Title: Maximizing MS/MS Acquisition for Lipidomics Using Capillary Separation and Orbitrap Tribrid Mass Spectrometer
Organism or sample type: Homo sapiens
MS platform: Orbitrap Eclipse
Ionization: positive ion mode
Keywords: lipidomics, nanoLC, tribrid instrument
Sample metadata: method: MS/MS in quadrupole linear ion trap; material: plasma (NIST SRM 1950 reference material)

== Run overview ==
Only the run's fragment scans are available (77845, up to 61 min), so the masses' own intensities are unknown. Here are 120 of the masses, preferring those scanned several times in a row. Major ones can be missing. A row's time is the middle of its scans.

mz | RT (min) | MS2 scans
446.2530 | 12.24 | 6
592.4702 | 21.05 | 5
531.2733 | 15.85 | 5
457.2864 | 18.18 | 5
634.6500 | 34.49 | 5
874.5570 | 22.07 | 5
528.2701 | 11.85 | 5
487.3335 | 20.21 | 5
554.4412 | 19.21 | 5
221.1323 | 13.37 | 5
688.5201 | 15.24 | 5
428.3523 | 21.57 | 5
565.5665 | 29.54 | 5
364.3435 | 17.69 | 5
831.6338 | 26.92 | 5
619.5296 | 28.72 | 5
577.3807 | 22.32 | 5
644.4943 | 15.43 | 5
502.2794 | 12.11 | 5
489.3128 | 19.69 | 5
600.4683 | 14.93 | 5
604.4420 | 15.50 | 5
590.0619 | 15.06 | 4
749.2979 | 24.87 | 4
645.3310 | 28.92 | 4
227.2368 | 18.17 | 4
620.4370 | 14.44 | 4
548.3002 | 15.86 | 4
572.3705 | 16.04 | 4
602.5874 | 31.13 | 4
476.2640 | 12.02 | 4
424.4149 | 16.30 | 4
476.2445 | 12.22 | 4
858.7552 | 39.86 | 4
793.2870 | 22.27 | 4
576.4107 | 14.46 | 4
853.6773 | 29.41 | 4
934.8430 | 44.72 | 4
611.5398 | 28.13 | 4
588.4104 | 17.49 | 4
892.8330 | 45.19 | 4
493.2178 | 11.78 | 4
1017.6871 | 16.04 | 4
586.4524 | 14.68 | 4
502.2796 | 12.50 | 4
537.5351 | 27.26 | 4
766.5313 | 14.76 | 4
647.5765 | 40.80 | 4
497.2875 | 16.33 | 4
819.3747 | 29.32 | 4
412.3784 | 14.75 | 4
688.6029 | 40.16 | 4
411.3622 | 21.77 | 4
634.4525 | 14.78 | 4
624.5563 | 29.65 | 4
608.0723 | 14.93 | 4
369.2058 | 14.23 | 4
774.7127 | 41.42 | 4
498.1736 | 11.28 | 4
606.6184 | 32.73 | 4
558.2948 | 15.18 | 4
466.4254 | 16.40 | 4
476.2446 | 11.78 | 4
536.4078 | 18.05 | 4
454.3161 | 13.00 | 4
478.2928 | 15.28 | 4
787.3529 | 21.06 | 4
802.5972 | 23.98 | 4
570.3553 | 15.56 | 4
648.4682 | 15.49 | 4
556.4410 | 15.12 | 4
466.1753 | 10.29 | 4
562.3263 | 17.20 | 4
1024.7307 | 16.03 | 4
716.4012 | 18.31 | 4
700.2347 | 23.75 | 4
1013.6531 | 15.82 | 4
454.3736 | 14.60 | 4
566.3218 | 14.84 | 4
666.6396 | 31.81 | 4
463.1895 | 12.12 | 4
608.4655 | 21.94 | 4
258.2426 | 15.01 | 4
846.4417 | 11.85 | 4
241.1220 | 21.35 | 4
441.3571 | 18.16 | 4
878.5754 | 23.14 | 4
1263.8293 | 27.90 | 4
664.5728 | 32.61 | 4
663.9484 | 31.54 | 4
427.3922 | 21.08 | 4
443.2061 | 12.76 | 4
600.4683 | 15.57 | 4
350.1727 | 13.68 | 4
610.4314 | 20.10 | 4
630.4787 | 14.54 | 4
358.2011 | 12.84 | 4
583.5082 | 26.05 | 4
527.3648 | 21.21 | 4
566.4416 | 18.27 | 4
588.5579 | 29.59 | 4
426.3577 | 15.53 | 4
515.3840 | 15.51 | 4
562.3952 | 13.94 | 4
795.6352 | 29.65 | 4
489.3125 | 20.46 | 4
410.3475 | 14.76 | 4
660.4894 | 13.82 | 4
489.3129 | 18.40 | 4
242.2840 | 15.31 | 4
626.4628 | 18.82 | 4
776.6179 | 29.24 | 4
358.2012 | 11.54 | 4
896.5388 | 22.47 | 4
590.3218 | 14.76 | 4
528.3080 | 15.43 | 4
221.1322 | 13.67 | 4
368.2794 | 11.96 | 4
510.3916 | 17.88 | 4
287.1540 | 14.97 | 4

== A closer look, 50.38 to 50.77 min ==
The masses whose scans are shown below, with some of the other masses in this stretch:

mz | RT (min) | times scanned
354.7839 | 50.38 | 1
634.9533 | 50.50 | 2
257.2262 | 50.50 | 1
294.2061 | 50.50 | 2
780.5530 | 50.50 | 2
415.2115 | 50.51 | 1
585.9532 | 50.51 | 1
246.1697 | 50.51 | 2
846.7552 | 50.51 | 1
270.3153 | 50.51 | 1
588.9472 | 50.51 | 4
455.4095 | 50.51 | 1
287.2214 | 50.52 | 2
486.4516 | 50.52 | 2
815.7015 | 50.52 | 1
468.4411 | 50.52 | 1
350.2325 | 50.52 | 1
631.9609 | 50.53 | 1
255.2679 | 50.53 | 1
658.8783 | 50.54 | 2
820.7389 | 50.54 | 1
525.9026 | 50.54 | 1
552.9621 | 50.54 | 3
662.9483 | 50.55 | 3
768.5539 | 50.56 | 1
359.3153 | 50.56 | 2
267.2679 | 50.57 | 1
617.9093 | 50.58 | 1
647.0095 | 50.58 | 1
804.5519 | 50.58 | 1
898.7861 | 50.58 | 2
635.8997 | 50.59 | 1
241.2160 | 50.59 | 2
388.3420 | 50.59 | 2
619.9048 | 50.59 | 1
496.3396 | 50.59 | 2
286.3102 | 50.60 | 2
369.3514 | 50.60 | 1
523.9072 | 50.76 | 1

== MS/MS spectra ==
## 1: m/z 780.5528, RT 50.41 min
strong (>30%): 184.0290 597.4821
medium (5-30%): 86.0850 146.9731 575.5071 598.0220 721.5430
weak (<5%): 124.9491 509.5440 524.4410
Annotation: Best ion formula, uncertain: C44H79NO8P+. This scan alone may not settle the call.

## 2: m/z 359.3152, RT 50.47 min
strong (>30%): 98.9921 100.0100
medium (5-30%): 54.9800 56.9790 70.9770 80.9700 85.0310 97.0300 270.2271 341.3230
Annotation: Best ion formula, uncertain: C21H43O4+. This scan alone may not settle the call. Much of the strong signal is not assigned to this ion.

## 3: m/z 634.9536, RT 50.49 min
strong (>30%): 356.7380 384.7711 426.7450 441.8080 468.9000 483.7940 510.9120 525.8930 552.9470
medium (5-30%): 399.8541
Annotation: Likely inorganic or metal-containing ion. (p = 0.65)

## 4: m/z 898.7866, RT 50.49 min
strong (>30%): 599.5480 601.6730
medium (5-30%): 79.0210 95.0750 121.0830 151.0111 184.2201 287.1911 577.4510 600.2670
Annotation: Best ion formula, uncertain: C57H104NO6+.

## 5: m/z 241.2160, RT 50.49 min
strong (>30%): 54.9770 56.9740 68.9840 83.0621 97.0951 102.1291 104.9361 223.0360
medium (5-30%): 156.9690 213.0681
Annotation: Best ion formula, uncertain: C15H29O2+. Much of the strong signal is not assigned to this ion.

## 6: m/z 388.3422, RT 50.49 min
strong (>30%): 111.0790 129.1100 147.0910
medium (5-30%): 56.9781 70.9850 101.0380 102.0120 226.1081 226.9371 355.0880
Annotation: No formula scored well. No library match.

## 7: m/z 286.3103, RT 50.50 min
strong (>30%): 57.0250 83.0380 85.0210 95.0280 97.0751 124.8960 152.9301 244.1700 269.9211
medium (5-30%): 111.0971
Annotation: Best ion formula, uncertain: C18H40NO+. Much of the strong signal is not assigned to this ion.

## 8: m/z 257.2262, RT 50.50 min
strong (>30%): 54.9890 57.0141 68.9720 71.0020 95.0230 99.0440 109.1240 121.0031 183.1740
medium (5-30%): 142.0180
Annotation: No formula scored well. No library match.

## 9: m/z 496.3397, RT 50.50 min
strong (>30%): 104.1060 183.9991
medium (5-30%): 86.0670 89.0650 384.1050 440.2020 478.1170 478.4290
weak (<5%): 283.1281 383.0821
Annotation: Best ion formula, uncertain: C24H51NO7P+. (p = 0.90). Likely class: Glycerophospholipids.
Peaks:
m/z 104.1060 C5H14NO+
m/z 183.9991 C3H7NO6P+

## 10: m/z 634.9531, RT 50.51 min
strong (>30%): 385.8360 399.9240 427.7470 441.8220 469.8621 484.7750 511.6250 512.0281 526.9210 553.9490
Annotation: Likely inorganic or metal-containing ion. (p = 0.65)

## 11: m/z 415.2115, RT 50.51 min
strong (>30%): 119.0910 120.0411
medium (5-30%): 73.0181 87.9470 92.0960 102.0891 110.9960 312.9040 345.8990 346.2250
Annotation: Best ion formula, uncertain: C24H31O6+. This scan alone may not settle the call.

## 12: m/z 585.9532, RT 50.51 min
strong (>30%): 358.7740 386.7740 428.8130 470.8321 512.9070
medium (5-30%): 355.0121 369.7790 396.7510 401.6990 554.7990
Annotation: Likely inorganic or metal-containing ion. (p = 0.65)

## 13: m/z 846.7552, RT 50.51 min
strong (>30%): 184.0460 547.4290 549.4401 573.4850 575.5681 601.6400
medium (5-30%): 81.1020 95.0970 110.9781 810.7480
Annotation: Composition C53H100NO6+; not identified further.

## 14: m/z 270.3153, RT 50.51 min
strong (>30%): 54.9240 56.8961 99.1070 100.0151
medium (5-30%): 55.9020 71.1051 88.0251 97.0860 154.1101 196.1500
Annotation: Best ion formula, uncertain: C18H40N+. Much of the strong signal is not assigned to this ion.

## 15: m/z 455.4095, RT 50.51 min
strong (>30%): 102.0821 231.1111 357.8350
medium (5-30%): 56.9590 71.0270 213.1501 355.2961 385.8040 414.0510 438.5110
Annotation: No formula scored well. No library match.

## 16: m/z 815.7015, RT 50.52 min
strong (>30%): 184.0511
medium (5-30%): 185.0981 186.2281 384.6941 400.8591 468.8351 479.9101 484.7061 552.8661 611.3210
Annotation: Likely formula C47H95N2O6P ([M+H]+, ion C47H96N2O6P+). This scan alone may not settle the call. (p = 0.88)

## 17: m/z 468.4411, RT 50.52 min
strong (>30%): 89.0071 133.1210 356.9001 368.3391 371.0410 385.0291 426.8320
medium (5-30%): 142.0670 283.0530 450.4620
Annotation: No formula scored well. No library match.

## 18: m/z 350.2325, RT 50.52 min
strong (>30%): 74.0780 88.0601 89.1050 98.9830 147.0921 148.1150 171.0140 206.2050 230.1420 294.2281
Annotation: Best ion formula, uncertain: C20H32NO4+. Much of the strong signal is not assigned to this ion.

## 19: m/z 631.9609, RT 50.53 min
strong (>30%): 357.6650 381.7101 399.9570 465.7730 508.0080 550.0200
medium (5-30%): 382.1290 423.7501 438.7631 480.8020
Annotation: Likely inorganic or metal-containing ion. (p = 0.65)

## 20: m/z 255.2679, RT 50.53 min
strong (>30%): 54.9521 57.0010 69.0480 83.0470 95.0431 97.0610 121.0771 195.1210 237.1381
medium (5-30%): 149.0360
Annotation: No formula scored well. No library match.

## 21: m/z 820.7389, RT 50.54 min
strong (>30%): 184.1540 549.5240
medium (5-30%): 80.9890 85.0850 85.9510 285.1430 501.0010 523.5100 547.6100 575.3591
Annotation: Best ion formula, uncertain: C51H98NO6+. Much of the strong signal is not assigned to this ion.

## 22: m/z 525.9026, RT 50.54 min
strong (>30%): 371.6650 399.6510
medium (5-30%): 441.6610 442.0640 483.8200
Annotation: Likely inorganic or metal-containing ion. (p = 0.65)

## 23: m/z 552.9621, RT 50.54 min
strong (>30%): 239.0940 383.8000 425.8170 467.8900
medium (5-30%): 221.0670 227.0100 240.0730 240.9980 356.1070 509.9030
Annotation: Likely inorganic or metal-containing ion. This scan alone may not settle the call. (p = 0.77)

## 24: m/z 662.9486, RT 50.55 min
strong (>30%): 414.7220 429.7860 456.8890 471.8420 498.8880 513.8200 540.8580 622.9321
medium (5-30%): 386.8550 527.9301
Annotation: Likely inorganic or metal-containing ion. (p = 0.65)

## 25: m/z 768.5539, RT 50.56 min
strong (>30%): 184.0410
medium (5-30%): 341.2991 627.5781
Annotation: Best ion formula, uncertain: C43H79NO8P+.

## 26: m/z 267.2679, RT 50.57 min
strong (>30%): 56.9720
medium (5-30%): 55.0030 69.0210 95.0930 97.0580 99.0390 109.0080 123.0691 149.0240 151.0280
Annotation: No formula scored well. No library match.

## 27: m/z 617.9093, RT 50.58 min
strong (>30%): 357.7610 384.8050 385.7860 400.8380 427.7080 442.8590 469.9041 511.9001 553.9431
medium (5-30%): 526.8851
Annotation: Likely inorganic or metal-containing ion. (p = 0.65)

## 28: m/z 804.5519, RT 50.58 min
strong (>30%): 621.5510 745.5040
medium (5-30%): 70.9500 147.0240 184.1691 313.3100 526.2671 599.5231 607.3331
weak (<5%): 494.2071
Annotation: Likely formula C44H80NO8P ([M+Na]+, ion C44H80NNaO8P+). This scan alone may not settle the call. (p = 0.71).
Peaks:
m/z 184.1691 C11H22NO+
m/z 313.3100 C20H41O2+
m/z 607.3331 C31H53NaO8P+

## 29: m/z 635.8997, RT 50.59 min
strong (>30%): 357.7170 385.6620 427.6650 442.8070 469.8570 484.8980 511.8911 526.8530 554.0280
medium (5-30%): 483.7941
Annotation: Likely inorganic or metal-containing ion. (p = 0.65)

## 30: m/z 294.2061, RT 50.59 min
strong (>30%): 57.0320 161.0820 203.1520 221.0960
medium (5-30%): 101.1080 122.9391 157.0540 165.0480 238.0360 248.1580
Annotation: Best ion formula, uncertain: C17H28NO3+. Much of the strong signal is not assigned to this ion.

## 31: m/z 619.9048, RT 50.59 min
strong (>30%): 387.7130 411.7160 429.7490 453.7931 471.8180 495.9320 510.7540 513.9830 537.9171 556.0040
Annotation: Likely inorganic or metal-containing ion. (p = 0.65)

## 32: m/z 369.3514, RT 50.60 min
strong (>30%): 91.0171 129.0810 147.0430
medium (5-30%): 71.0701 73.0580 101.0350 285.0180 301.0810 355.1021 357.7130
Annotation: Best ion formula, uncertain: C27H45+. May be an in-source fragment. Much of the strong signal is not assigned to this ion.

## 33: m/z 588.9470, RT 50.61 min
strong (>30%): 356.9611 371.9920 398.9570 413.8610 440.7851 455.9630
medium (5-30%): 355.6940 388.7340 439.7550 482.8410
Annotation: Likely inorganic or metal-containing ion. (p = 0.65)

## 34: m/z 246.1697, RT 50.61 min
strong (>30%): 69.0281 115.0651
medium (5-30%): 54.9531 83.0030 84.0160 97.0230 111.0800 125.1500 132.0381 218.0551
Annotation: Best ion formula, uncertain: C12H24NO4+. This scan alone may not settle the call. Much of the strong signal is not assigned to this ion.

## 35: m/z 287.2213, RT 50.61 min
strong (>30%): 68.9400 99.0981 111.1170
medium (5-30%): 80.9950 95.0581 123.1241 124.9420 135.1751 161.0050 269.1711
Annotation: Best ion formula, uncertain: C16H31O4+. This scan alone may not settle the call. Much of the strong signal is not assigned to this ion.

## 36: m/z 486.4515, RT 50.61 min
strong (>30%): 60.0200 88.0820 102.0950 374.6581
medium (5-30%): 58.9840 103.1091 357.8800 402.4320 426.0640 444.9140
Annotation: Best ion formula, uncertain: C29H60NO4+. Much of the strong signal is not assigned to this ion.

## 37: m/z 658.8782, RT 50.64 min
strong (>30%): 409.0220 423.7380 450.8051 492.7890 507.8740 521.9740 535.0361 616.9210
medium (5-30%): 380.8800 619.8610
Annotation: Likely inorganic or metal-containing ion. (p = 0.65)

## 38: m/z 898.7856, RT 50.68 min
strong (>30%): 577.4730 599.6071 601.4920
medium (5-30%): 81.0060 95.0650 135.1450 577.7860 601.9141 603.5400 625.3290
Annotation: Best ion formula, uncertain: C57H104NO6+. Much of the strong signal is not assigned to this ion.

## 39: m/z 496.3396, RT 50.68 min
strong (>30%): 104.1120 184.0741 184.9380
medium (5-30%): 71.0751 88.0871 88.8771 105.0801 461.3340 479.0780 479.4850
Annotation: Best ion formula, uncertain: C24H51NO7P+. Much of the strong signal is not assigned to this ion.

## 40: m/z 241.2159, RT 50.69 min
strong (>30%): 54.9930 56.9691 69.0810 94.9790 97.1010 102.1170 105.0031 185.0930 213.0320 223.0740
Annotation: No formula scored well. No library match.

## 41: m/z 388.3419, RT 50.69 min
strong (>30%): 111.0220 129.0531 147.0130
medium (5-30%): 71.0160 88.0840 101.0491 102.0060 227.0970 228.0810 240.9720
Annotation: Best ion formula, uncertain: C22H46NO4+. Much of the strong signal is not assigned to this ion.

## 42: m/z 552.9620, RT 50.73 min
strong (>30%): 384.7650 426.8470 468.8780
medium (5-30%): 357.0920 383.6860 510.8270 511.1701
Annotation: Likely inorganic or metal-containing ion. This scan alone may not settle the call. (p = 0.78)

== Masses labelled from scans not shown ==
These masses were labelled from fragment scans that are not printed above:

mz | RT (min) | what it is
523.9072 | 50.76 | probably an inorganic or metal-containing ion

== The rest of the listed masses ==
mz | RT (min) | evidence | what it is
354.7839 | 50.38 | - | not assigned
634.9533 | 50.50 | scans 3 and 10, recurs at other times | probably an inorganic or metal-containing ion (perhaps background, or a peak's tail)
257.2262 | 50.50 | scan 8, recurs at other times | not assigned (perhaps background, or a peak's tail)
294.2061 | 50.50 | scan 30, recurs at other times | tentatively C17H28NO3+ (the spectrum may be mixed) (perhaps background, or a peak's tail)
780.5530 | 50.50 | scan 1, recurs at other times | tentatively C44H79NO8P+ (perhaps background, or a peak's tail)
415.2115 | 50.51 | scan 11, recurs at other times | tentatively C24H31O6+ (perhaps background, or a peak's tail)
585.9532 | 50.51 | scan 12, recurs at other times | probably an inorganic or metal-containing ion (perhaps background, or a peak's tail)
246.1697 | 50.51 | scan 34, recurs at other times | tentatively C12H24NO4+ (the spectrum may be mixed) (perhaps background, or a peak's tail)
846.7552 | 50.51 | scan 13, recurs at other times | probably C53H100NO6+ (perhaps background, or a peak's tail)
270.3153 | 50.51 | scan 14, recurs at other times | tentatively C18H40N+ (the spectrum may be mixed) (perhaps background, or a peak's tail)
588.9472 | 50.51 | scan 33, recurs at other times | probably an inorganic or metal-containing ion (perhaps background, or a peak's tail)
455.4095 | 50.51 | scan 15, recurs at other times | not assigned (perhaps background, or a peak's tail)
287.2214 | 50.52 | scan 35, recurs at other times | tentatively C16H31O4+ (the spectrum may be mixed) (perhaps background, or a peak's tail)
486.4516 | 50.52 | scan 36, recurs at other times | tentatively C29H60NO4+ (the spectrum may be mixed) (perhaps background, or a peak's tail)
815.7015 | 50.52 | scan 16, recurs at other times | probably C47H95N2O6P [M+H]+ (perhaps background, or a peak's tail)
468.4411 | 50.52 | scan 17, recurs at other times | not assigned (perhaps background, or a peak's tail)
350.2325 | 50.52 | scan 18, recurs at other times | tentatively C20H32NO4+ (the spectrum may be mixed) (perhaps background, or a peak's tail)
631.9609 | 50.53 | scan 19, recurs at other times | probably an inorganic or metal-containing ion (perhaps background, or a peak's tail)
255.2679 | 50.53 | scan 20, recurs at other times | not assigned (perhaps background, or a peak's tail)
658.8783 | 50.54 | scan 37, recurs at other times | probably an inorganic or metal-containing ion (perhaps background, or a peak's tail)
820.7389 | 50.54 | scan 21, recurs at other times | tentatively C51H98NO6+ (the spectrum may be mixed) (perhaps background, or a peak's tail)
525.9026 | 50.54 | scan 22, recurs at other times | probably an inorganic or metal-containing ion (perhaps background, or a peak's tail)
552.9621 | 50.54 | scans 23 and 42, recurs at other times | probably an inorganic or metal-containing ion (perhaps background, or a peak's tail)
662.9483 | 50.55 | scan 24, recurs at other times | probably an inorganic or metal-containing ion (perhaps background, or a peak's tail)
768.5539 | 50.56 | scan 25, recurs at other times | tentatively C43H79NO8P+ (perhaps background, or a peak's tail)
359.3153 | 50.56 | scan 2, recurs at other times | tentatively C21H43O4+ (the spectrum may be mixed) (perhaps background, or a peak's tail)
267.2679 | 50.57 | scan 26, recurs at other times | not assigned (perhaps background, or a peak's tail)
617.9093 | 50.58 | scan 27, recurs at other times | probably an inorganic or metal-containing ion (perhaps background, or a peak's tail)
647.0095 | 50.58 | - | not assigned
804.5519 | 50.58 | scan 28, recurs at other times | probably C44H80NO8P [M+Na]+ (perhaps background, or a peak's tail)
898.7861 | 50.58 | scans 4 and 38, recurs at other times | tentatively C57H104NO6+ (perhaps background, or a peak's tail)
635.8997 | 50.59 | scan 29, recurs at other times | probably an inorganic or metal-containing ion (perhaps background, or a peak's tail)
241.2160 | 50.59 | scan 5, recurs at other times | tentatively C15H29O2+ (the spectrum may be mixed) (perhaps background, or a peak's tail)
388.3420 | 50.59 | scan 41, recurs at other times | tentatively C22H46NO4+ (the spectrum may be mixed) (perhaps background, or a peak's tail)
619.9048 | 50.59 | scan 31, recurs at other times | probably an inorganic or metal-containing ion (perhaps background, or a peak's tail)
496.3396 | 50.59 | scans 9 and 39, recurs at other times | tentatively C24H51NO7P+ (perhaps background, or a peak's tail)
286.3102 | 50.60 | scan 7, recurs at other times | tentatively C18H40NO+ (the spectrum may be mixed) (perhaps background, or a peak's tail)
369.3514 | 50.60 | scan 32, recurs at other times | tentatively C27H45+ (the spectrum may be mixed) (perhaps background, or a peak's tail)